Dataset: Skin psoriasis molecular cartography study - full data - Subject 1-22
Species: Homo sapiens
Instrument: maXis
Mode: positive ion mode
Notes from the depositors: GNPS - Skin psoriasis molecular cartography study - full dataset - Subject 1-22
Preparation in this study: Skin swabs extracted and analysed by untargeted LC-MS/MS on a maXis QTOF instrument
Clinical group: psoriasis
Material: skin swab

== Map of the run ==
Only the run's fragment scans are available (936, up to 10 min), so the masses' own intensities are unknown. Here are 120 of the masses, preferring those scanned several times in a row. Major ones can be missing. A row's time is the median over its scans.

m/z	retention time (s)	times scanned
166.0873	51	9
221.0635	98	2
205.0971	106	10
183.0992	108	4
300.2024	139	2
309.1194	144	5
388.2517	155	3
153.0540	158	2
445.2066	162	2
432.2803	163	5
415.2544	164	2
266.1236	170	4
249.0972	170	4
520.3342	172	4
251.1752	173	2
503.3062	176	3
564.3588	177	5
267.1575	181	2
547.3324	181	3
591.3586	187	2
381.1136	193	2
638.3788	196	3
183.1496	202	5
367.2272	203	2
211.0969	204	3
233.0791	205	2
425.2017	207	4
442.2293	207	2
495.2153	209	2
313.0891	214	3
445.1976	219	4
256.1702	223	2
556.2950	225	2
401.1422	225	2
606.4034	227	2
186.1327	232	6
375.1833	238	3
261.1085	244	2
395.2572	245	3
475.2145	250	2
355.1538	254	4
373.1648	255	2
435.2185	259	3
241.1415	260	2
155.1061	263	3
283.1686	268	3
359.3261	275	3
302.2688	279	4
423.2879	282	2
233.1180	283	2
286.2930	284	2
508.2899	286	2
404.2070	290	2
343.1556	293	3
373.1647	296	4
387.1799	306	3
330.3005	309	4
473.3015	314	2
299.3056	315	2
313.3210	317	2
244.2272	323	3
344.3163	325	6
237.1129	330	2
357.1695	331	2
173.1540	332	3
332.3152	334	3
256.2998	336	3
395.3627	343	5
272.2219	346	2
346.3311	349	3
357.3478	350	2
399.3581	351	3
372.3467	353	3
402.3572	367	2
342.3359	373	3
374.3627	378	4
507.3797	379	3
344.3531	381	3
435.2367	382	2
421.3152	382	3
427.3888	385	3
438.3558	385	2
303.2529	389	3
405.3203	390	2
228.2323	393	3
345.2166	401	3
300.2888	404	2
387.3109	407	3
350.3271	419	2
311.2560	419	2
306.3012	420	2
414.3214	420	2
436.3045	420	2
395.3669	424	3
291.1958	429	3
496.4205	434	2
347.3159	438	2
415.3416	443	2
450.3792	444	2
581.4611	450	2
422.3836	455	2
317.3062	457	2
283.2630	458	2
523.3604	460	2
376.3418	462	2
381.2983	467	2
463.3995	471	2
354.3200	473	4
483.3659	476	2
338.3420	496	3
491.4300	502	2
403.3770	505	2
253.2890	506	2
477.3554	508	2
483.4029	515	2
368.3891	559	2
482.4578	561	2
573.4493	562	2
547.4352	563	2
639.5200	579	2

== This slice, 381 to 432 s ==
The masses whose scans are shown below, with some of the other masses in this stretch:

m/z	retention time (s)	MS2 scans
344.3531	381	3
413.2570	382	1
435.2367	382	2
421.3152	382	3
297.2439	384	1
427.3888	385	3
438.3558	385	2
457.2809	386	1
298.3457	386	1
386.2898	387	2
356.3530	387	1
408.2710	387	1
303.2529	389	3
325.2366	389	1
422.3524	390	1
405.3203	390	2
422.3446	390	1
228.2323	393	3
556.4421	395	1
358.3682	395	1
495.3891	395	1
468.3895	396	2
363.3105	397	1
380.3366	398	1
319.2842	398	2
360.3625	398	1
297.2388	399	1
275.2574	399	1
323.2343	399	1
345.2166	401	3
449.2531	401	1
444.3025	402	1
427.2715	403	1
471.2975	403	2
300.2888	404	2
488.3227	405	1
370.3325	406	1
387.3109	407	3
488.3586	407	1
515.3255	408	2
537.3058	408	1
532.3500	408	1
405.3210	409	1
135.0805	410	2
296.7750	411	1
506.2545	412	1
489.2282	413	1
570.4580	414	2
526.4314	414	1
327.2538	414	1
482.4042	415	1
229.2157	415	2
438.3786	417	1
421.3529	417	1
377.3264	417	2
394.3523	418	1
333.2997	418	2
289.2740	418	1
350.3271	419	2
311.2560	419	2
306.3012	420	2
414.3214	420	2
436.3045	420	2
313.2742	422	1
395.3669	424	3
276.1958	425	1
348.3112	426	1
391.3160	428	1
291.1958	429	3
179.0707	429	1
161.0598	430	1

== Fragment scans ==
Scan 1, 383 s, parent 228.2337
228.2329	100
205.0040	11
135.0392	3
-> Best ion formula, uncertain: C14H30NO+. A better scan would help confirm this.

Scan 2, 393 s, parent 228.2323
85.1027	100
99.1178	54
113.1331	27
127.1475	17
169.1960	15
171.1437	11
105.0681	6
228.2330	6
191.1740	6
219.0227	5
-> Composition C14H30NO+; not identified further. A better scan would help confirm this.
Peak assignments:
99.1178 C7H15+ (C7H15NO lost)
113.1331 C8H17+ (C6H13NO lost)
127.1475 C9H19+ (C5H11NO lost)
169.1960 C12H25+ (C2H5NO lost)
228.2330 C14H30NO+ precursor

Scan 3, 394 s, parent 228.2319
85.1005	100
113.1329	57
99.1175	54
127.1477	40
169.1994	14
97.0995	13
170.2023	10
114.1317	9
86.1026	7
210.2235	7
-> Composition C14H30NO+; not identified further.
Peak assignments:
85.1005 C6H13+ (C8H17NO lost)
99.1175 C7H15+ (C7H15NO lost)
113.1329 C8H17+ (C6H13NO lost)
127.1477 C9H19+ (C5H11NO lost)
210.2235 C14H28N+ (H2O lost)

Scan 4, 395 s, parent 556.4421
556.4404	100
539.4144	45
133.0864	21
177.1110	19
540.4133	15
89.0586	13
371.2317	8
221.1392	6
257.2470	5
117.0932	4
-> Composition C28H62NO9+; not identified further.
Peak assignments:
133.0864 C6H13O3+
221.1392 C10H21O5+
257.2470 C16H33O2+
539.4144 C28H59O9+ (NH3 lost)
540.4133 C27H58NO9+ (CH4 lost)
556.4404 C28H62NO9+ precursor

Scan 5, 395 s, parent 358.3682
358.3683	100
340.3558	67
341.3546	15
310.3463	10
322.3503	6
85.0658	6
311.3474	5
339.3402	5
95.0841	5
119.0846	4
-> Best ion formula, uncertain: C22H48NO2+.
Peak assignments:
85.0658 C5H9O+
310.3463 C21H44N+ (CH4O2 lost)
340.3558 C22H46NO+ (H2O lost)
358.3683 C22H48NO2+ precursor

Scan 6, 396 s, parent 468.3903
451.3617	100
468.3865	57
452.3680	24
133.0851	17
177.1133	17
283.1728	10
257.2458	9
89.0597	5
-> Tentatively Hexaethylene glycol monododecyl ether, CCCCCCCCCCCCOCCOCCOCCOCCOCCOCCO or a related isomer (C24H50O7, [M+NH4]+).
Peak assignments:
451.3617 C24H51O7+ (NH3 lost)
468.3865 C24H54NO7+ precursor

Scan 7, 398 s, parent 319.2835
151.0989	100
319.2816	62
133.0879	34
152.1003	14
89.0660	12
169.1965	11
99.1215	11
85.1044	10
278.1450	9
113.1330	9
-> Fragments with one fitting formula: 169.1965 C12H25+, 113.1330 C8H17+. Formula: undetermined. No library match.

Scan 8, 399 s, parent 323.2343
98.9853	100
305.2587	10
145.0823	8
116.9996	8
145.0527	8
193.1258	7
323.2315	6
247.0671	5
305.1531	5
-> Tentatively Bis(2-ethylhexyl) phosphate, CCCCC(CC)COP(=O)(O)OCC(CC)CCCC (C16H35O4P, [M+H]+).
Peak assignments:
98.9853 H4O4P+
323.2315 C16H36O4P+ precursor
Ranked candidates for C16H35O4P [M+H]+:
Bis(2-ethylhexyl) phosphate, CCCCC(CC)COP(=O)(O)OCC(CC)CCCC (61%)
none of these (39%)

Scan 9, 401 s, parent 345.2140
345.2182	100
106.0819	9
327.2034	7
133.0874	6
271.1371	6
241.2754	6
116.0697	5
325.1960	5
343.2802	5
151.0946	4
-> Elutes with scan 8, and the two masses fit one molecule, C16H35O4P, as [M+H]+ there and [M+Na]+ here. So this ion is probably C16H35NaO4P+.

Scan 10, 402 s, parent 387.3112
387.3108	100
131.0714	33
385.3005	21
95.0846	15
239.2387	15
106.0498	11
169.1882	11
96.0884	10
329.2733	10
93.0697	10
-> Best ion formula, uncertain: C22H43O5+. A better scan would help confirm this.

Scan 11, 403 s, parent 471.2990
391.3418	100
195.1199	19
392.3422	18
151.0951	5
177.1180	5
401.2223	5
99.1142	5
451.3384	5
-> Tentatively CCCCCCCCCCCCCCOCCOCCOCCOCCOS(=O)(=O)O or a related isomer (C22H46O8S, [M+H]+). Class: Organic sulfuric acids and derivatives. A better scan would help confirm this.
Peak assignments:
195.1199 C12H19S+
391.3418 C22H47O5+ (SO3 lost)
401.2223 C17H37O8S+ (C5H10 lost)

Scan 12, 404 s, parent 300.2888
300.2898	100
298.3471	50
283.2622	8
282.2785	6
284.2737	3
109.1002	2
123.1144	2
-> Composition C18H38NO2+; not identified further.

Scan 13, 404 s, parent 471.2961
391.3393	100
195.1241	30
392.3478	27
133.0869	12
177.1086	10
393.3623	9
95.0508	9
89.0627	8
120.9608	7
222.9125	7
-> Best ion formula, uncertain: C22H47O8S+. A better scan would help confirm this.

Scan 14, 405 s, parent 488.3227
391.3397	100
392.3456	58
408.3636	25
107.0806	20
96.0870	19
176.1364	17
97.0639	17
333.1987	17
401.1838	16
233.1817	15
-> Comes out with scan 11, and the two masses fit one molecule, C22H46O8S, as [M+H]+ there and [M+NH4]+ here. That would make the ion C22H50NO8S+.

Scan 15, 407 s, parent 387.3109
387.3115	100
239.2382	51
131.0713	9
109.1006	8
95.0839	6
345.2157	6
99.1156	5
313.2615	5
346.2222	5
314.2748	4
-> Best ion formula, uncertain: C22H43O5+. This ion alone may not settle the call.
Peak assignments:
109.1006 C8H13+
131.0713 C6H11O3+
239.2382 C16H31O+ (C6H12O4 lost)
387.3115 C22H43O5+ precursor

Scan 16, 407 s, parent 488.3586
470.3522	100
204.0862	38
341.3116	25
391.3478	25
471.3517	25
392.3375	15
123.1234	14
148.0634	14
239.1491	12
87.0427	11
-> Best ion formula, uncertain: C26H50NO7+.
Peak assignments:
204.0862 C8H14NO5+
239.1491 C10H23O6+
391.3478 C25H45NO2+•
392.3375 C21H46NO5+ (C5H4O2 lost)
470.3522 C26H48NO6+ (H2O lost)

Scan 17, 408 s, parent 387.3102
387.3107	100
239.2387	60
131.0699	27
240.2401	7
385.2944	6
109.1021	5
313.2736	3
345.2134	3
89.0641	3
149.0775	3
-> Best ion formula, uncertain: C22H43O5+.
Peak assignments:
109.1021 C8H13+
131.0699 C6H11O3+
239.2387 C16H31O+ (C6H12O4 lost)
313.2736 C19H37O3+ (C3H6O2 lost)
387.3107 C22H43O5+ precursor

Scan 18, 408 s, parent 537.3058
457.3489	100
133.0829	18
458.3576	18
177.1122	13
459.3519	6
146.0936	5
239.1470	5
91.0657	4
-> Tentatively CCCCCCCCCCCCCCOCCOCCOCCOCCOCCOS(=O)(=O)O or a related isomer (C24H50O9S, [M+Na]+). Class: Organic sulfuric acids and derivatives.
Peak assignments:
177.1122 C8H17O4+
239.1470 C14H23OS+
457.3489 C24H50NaO6+ (SO3 lost)

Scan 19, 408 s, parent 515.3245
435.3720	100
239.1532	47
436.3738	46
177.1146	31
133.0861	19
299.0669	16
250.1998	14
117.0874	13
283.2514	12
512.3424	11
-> Elutes with scan 18, and the two masses fit one molecule, C24H50O9S, as [M+Na]+ there and [M+H]+ here. That would make the ion C24H51O9S+.

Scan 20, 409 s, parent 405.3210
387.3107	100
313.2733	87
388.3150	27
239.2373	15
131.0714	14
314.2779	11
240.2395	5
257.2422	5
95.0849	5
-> Ion C22H45O6+, likely [M+H]+ of C22H44O6; structure open.
Peak assignments:
95.0849 C7H11+
131.0714 C6H11O3+
239.2373 C16H31O+ (C6H14O5 lost)
313.2733 C19H37O3+ (C3H8O3 lost)
387.3107 C22H43O5+ (H2O lost)
Ranked candidates for C22H44O6 [M+H]+:
[3-(2,3-dihydroxypropoxy)-2-hydroxypropyl] hexadecanoate, CCCCCCCCCCCCCCCC(=O)OCC(O)COCC(O)CO (45%)
none of these (55%)

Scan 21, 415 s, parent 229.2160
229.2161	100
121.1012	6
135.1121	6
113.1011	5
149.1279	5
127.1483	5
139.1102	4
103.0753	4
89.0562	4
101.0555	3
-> Ion C14H29O2+, likely [M+H]+ of C14H28O2; structure open.

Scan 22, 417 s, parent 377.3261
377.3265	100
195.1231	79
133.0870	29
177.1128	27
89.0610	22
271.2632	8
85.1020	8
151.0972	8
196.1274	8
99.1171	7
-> Ion C21H45O5+, likely [M+H]+ of C21H44O5; structure open.
Peak assignments:
85.1020 C6H13+
99.1171 C7H15+
151.0972 C6H15O4+
195.1231 C8H19O5+ (C13H26 lost)
271.2632 C17H35O2+ (C4H10O3 lost)
377.3265 C21H45O5+ precursor
Ranked candidates for C21H44O5 [M+H]+:
2-[2-[2-(2-tridecoxyethoxy)ethoxy]ethoxy]ethanol, CCCCCCCCCCCCCOCCOCCOCCOCCO (43%)
2-[2-[2-[2-(11-methyldodecoxy)ethoxy]ethoxy]ethoxy]ethanol, CC(C)CCCCCCCCCCOCCOCCOCCOCCO (5%)
none of these (52%)

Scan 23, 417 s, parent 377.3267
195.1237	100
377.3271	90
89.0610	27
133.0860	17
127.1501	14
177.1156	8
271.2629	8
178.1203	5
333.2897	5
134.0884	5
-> Tentatively 2-[2-[2-(2-tridecoxyethoxy)ethoxy]ethoxy]ethanol, CCCCCCCCCCCCCOCCOCCOCCOCCO or a related isomer (C21H44O5, [M+H]+). Class: Organooxygen compounds.
Peak assignments:
195.1237 C8H19O5+ (C13H26 lost)
271.2629 C17H35O2+ (C4H10O3 lost)
377.3271 C21H45O5+ precursor

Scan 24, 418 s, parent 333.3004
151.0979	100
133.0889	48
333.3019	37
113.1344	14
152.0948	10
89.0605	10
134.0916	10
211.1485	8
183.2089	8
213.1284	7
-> Tentatively 2-[2-(2-tridecoxyethoxy)ethoxy]ethanol, CCCCCCCCCCCCCOCCOCCOCCO or a related isomer (C19H40O4, [M+H]+). A better scan would help confirm this.
Peak assignments:
151.0979 C6H15O4+ (C13H26 lost)
333.3019 C19H41O4+ precursor

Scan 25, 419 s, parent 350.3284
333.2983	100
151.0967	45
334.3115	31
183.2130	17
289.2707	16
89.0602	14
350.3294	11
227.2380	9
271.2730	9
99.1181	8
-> Elutes with scan 24, and together they fit one molecule, C19H40O4, as [M+H]+ there and [M+NH4]+ here. Tentatively 2-[2-(2-tridecoxyethoxy)ethoxy]ethanol, CCCCCCCCCCCCCOCCOCCOCCO or a related isomer (C19H40O4, [M+NH4]+). A better scan would help confirm this.
Peak assignments:
99.1181 C7H15+
151.0967 C6H15O4+ (C13H29N lost)
333.2983 C19H41O4+ (NH3 lost)
350.3294 C19H44NO4+ precursor

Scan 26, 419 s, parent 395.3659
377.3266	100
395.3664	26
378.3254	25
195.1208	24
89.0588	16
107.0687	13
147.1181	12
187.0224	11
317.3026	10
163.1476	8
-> Best ion formula, uncertain: C29H47+. A better scan would help confirm this. Some main peaks are unassigned, so the spectrum may be mixed.

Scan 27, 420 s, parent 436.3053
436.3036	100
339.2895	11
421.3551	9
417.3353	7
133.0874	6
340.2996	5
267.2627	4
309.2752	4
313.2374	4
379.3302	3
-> Likely Glu-C18:0, CCCCCCCCCCCCCCCCCC(=O)NC(CCC(=O)O)C(=O)O or a close isomer (C23H43NO5, [M+Na]+). This ion alone may not settle the call.
Peak assignments:
309.2752 C18H38NaO2+ (C5H5NO3 lost)
340.2996 C22H39NNa+ (CH4O5 lost)
436.3036 C23H43NNaO5+ precursor

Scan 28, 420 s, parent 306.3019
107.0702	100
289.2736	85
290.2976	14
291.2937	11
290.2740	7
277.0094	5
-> Ion C17H40NO3+, likely [M+NH4]+ of C17H36O3; structure open.
Peak assignments:
107.0702 C4H11O3+ (C13H29N lost)
289.2736 C17H37O3+ (NH3 lost)
Ranked candidates for C17H36O3 [M+NH4]+:
2-(2-tridecoxyethoxy)ethanol, CCCCCCCCCCCCCOCCOCCO (28%)
2-[2-(11-methyldodecoxy)ethoxy]ethanol, CC(C)CCCCCCCCCCOCCOCCO (5%)
CCC(C)CCCCCCCCCOCCOCCO (in silico) (3%)
none of these (64%)

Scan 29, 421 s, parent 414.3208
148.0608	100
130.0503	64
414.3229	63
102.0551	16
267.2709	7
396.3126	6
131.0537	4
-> Elutes with scan 27, and together they fit one molecule, C23H43NO5, as [M+Na]+ there and [M+H]+ here. [M+H]+ of Glu-C18:0 (C23H43NO5); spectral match. CCCCCCCCCCCCCCCCCC(=O)NC(CCC(=O)O)C(=O)O Branching and double-bond position are not determined by this spectrum.
Peak assignments:
102.0551 C4H8NO2+
130.0503 C5H8NO3+
148.0608 C5H10NO4+
414.3229 C23H44NO5+ precursor

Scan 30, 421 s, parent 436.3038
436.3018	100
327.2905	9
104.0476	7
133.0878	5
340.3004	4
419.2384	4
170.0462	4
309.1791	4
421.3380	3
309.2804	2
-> Tentatively Glu-C18:0, CCCCCCCCCCCCCCCCCC(=O)NC(CCC(=O)O)C(=O)O or a related isomer (C23H43NO5, [M+Na]+). This ion alone may not settle the call.
Peak assignments:
104.0476 C5H7NNa+
170.0462 C7H8NO4+
309.2804 C20H37O2+ (C3H6NNaO3 lost)
327.2905 C20H39O3+ (C3H4NNaO2 lost)
340.3004 C22H39NNa+ (CH4O5 lost)
436.3018 C23H43NNaO5+ precursor

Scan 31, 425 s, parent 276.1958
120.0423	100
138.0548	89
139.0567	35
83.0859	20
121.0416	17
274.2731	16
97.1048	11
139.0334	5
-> Composition C17H26NO2+; not identified further. Some main peaks are unassigned, so the spectrum may be mixed.

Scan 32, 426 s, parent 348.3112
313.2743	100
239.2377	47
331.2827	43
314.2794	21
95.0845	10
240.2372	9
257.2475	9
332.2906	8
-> [M+NH4]+ of C19H38O4. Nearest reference: MG 16:0; the fit is partial.
Peak assignments:
95.0845 C7H11+
239.2377 C16H31O+
257.2475 C16H33O2+ (C3H9NO2 lost)
313.2743 C19H37O3+ (H2O + NH3 lost)
331.2827 C19H39O4+ (NH3 lost)

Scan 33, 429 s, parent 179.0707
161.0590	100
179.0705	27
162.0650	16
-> Composition C10H11O3+; not identified further. Possibly formed in the source.
Peak assignments:
161.0590 C10H9O2+ (H2O lost)
179.0705 C10H11O3+ precursor

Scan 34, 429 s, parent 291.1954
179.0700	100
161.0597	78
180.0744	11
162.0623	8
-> Best structure, with high confidence: Octinoxate, CCCCC(CC)COC(=O)C=Cc1ccc(OC)cc1 (C18H26O3, [M+H]+).
Peak assignments:
161.0597 C10H9O2+ (C8H18O lost)
179.0700 C10H11O3+ (C8H16 lost)
Ranked candidates for C18H26O3 [M+H]+:
Octinoxate, CCCCC(CC)COC(=O)C=Cc1ccc(OC)cc1 (100%)
none of these (0%)

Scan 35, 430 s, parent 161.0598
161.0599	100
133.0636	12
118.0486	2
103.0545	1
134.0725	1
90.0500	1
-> Composition C10H9O2+; not identified further. A better scan would help confirm this.

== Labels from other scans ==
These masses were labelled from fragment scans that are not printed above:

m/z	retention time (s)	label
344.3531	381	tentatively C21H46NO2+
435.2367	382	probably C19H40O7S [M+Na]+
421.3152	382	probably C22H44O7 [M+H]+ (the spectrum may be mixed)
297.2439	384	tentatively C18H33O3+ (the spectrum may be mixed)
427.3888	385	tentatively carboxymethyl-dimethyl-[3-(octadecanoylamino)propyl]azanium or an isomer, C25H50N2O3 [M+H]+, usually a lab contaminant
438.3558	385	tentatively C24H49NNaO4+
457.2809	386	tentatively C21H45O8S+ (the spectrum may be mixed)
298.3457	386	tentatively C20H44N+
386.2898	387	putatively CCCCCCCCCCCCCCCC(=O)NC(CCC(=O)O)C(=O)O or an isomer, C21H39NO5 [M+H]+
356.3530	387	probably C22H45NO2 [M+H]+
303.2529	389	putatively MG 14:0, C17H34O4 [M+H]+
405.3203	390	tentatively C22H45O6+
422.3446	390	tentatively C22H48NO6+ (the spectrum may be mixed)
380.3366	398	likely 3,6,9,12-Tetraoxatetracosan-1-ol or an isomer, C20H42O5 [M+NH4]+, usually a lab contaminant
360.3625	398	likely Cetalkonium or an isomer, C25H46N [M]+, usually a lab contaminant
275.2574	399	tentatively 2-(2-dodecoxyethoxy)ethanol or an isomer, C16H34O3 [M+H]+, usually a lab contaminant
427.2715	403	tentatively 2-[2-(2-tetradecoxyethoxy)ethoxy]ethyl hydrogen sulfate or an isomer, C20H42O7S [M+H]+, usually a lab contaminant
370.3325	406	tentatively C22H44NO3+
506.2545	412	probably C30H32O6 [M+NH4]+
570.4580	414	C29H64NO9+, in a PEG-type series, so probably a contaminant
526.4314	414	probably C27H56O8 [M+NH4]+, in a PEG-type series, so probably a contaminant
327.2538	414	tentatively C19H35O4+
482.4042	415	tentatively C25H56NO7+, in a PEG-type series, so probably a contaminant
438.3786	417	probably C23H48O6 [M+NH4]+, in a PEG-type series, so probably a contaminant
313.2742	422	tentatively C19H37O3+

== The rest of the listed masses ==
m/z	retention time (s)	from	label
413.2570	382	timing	probably [M+H]+ of the molecule that gives 435.2367 (C19H40O7S)
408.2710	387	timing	probably [M+Na]+ of the molecule that gives 386.2898 (putatively CCCCCCCCCCCCCCCC(=O)NC(CCC(=O)O)C(=O)O or an isomer)
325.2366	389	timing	probably [M+Na]+ of the molecule that gives 303.2529 (putatively MG 14:0)
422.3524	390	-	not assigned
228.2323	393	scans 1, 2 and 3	tentatively C14H30NO+
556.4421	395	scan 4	C28H62NO9+
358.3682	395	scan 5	tentatively C22H48NO2+
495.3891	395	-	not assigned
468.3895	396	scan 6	tentatively Hexaethylene glycol monododecyl ether or an isomer, C24H50O7 [M+NH4]+, usually a lab contaminant
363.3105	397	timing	probably [M+H]+ of the molecule that gives 380.3366 (likely 3,6,9,12-Tetraoxatetracosan-1-ol or an isomer), usually a lab contaminant
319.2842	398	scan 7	not assigned
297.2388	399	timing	probably [M+Na]+ of the molecule that gives 275.2574 (tentatively 2-(2-dodecoxyethoxy)ethanol or an isomer), usually a lab contaminant
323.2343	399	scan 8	tentatively Bis(2-ethylhexyl) phosphate, C16H35O4P [M+H]+, usually a lab contaminant
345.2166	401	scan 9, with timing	probably [M+Na]+ of the molecule that gives 323.2343 (tentatively Bis(2-ethylhexyl) phosphate), usually a lab contaminant
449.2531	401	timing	probably [M+Na]+ of the molecule that gives 427.2715 (C20H42O7S), usually a lab contaminant
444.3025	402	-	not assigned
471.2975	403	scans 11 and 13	tentatively CCCCCCCCCCCCCCOCCOCCOCCOCCOS(=O)(=O)O or an isomer, C22H46O8S [M+H]+, usually a lab contaminant
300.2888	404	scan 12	probably C18H38NO2+
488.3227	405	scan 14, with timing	probably [M+NH4]+ of the molecule that gives 471.2975 (tentatively CCCCCCCCCCCCCCOCCOCCOCCOCCOS(=O)(=O)O or an isomer), usually a lab contaminant
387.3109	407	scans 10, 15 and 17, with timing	probably [M+H-H2O]+ of the molecule that gives 405.3210 (C22H44O6)
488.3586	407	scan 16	tentatively C26H50NO7+
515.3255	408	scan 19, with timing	probably [M+H]+ of the molecule that gives 537.3058 (tentatively CCCCCCCCCCCCCCOCCOCCOCCOCCOCCOS(=O)(=O)O or an isomer), usually a lab contaminant
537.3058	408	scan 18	tentatively CCCCCCCCCCCCCCOCCOCCOCCOCCOCCOS(=O)(=O)O or an isomer, C24H50O9S [M+Na]+, usually a lab contaminant
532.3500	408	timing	probably [M+NH4]+ of the molecule that gives 537.3058 (tentatively CCCCCCCCCCCCCCOCCOCCOCCOCCOCCOS(=O)(=O)O or an isomer), usually a lab contaminant
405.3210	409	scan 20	probably C22H44O6 [M+H]+
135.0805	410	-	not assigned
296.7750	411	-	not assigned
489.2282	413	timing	probably [M+H]+ of the molecule that gives 506.2545 (C30H32O6)
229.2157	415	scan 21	probably C14H28O2 [M+H]+
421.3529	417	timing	probably [M+H]+ of the molecule that gives 438.3786 (C23H48O6), in a PEG-type series, so probably a contaminant
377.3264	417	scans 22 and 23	tentatively 2-[2-[2-(2-tridecoxyethoxy)ethoxy]ethoxy]ethanol or an isomer, C21H44O5 [M+H]+, usually a lab contaminant
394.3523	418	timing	probably [M+NH4]+ of the molecule that gives 377.3264 (C21H44O5), usually a lab contaminant
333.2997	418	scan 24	tentatively 2-[2-(2-tridecoxyethoxy)ethoxy]ethanol or an isomer, C19H40O4 [M+H]+, usually a lab contaminant
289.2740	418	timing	probably [M+H]+ of the molecule that gives 306.3012 (C17H36O3), in a PEG-type series, so probably a contaminant
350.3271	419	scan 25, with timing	probably [M+NH4]+ of the molecule that gives 333.2997 (tentatively 2-[2-(2-tridecoxyethoxy)ethoxy]ethanol or an isomer), usually a lab contaminant
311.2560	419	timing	probably [M+Na]+ of the molecule that gives 306.3012 (C17H36O3), in a PEG-type series, so probably a contaminant
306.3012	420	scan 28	probably C17H36O3 [M+NH4]+, in a PEG-type series, so probably a contaminant
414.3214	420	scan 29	putatively Glu-C18:0 or an isomer, C23H43NO5 [M+H]+
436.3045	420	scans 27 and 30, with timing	probably [M+Na]+ of the molecule that gives 414.3214 (putatively Glu-C18:0 or an isomer)
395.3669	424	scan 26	tentatively C29H47+ (the spectrum may be mixed)
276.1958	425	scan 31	probably C17H26NO2+ (the spectrum may be mixed)
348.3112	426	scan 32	tentatively MG 16:0 or an isomer, C19H38O4 [M+NH4]+
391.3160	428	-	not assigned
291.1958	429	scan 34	Octinoxate, C18H26O3 [M+H]+, usually a lab contaminant
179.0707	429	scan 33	C10H11O3+
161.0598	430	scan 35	probably C10H9O2+

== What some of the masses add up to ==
- At 382 s, 2 masses probably come from one molecule, C19H40O7S: 435.2367 [M+Na]+ and 413.2570 [M+H]+.
- At 387 s, 2 masses probably come from one molecule, putatively CCCCCCCCCCCCCCCC(=O)NC(CCC(=O)O)C(=O)O or an isomer (C21H39NO5): 386.2898 [M+H]+ and 408.2710 [M+Na]+.
- At 389 s, 2 masses probably come from one molecule, putatively MG 14:0 (C17H34O4): 303.2529 [M+H]+ and 325.2366 [M+Na]+.
- At 398 s, 2 masses probably come from one molecule, likely 3,6,9,12-Tetraoxatetracosan-1-ol or an isomer (C20H42O5), usually a lab contaminant: 380.3366 [M+NH4]+ and 363.3105 [M+H]+.
- At 399 s, 2 masses probably come from one molecule, tentatively 2-(2-dodecoxyethoxy)ethanol or an isomer (C16H34O3), usually a lab contaminant: 275.2574 [M+H]+ and 297.2388 [M+Na]+.
- At 399 s, 2 masses probably come from one molecule, tentatively Bis(2-ethylhexyl) phosphate (C16H35O4P), usually a lab contaminant: 323.2343 [M+H]+ and 345.2166 [M+Na]+.
- At 403 s, 2 masses probably come from one molecule, tentatively 2-[2-(2-tetradecoxyethoxy)ethoxy]ethyl hydrogen sulfate or an isomer (C20H42O7S), usually a lab contaminant: 427.2715 [M+H]+ and 449.2531 [M+Na]+.
- At 403 s, 2 masses probably come from one molecule, tentatively CCCCCCCCCCCCCCOCCOCCOCCOCCOS(=O)(=O)O or an isomer (C22H46O8S), usually a lab contaminant: 471.2975 [M+H]+ and 488.3227 [M+NH4]+.
- At 408 s, 3 masses probably come from one molecule, tentatively CCCCCCCCCCCCCCOCCOCCOCCOCCOCCOS(=O)(=O)O or an isomer (C24H50O9S), usually a lab contaminant: 537.3058 [M+Na]+, 515.3255 [M+H]+ and 532.3500 [M+NH4]+.
- At 409 s, 2 masses probably come from one molecule, C22H44O6: 405.3210 [M+H]+ and 387.3109 [M+H-H2O]+.
- At 412 s, 2 masses probably come from one molecule, C30H32O6: 506.2545 [M+NH4]+ and 489.2282 [M+H]+.
- At 417 s, 2 masses probably come from one molecule, C23H48O6, in a PEG-type series, so probably a contaminant: 438.3786 [M+NH4]+ and 421.3529 [M+H]+.
- At 417 s, 2 masses probably come from one molecule, tentatively 2-[2-[2-(2-tridecoxyethoxy)ethoxy]ethoxy]ethanol or an isomer (C21H44O5), usually a lab contaminant: 377.3264 [M+H]+ and 394.3523 [M+NH4]+.
- At 418 s, 2 masses probably come from one molecule, tentatively 2-[2-(2-tridecoxyethoxy)ethoxy]ethanol or an isomer (C19H40O4), usually a lab contaminant: 333.2997 [M+H]+ and 350.3271 [M+NH4]+.
- At 420 s, 3 masses probably come from one molecule, C17H36O3, in a PEG-type series, so probably a contaminant: 306.3012 [M+NH4]+, 289.2740 [M+H]+ and 311.2560 [M+Na]+.
- At 420 s, 2 masses probably come from one molecule, putatively Glu-C18:0 or an isomer (C23H43NO5): 414.3214 [M+H]+ and 436.3045 [M+Na]+.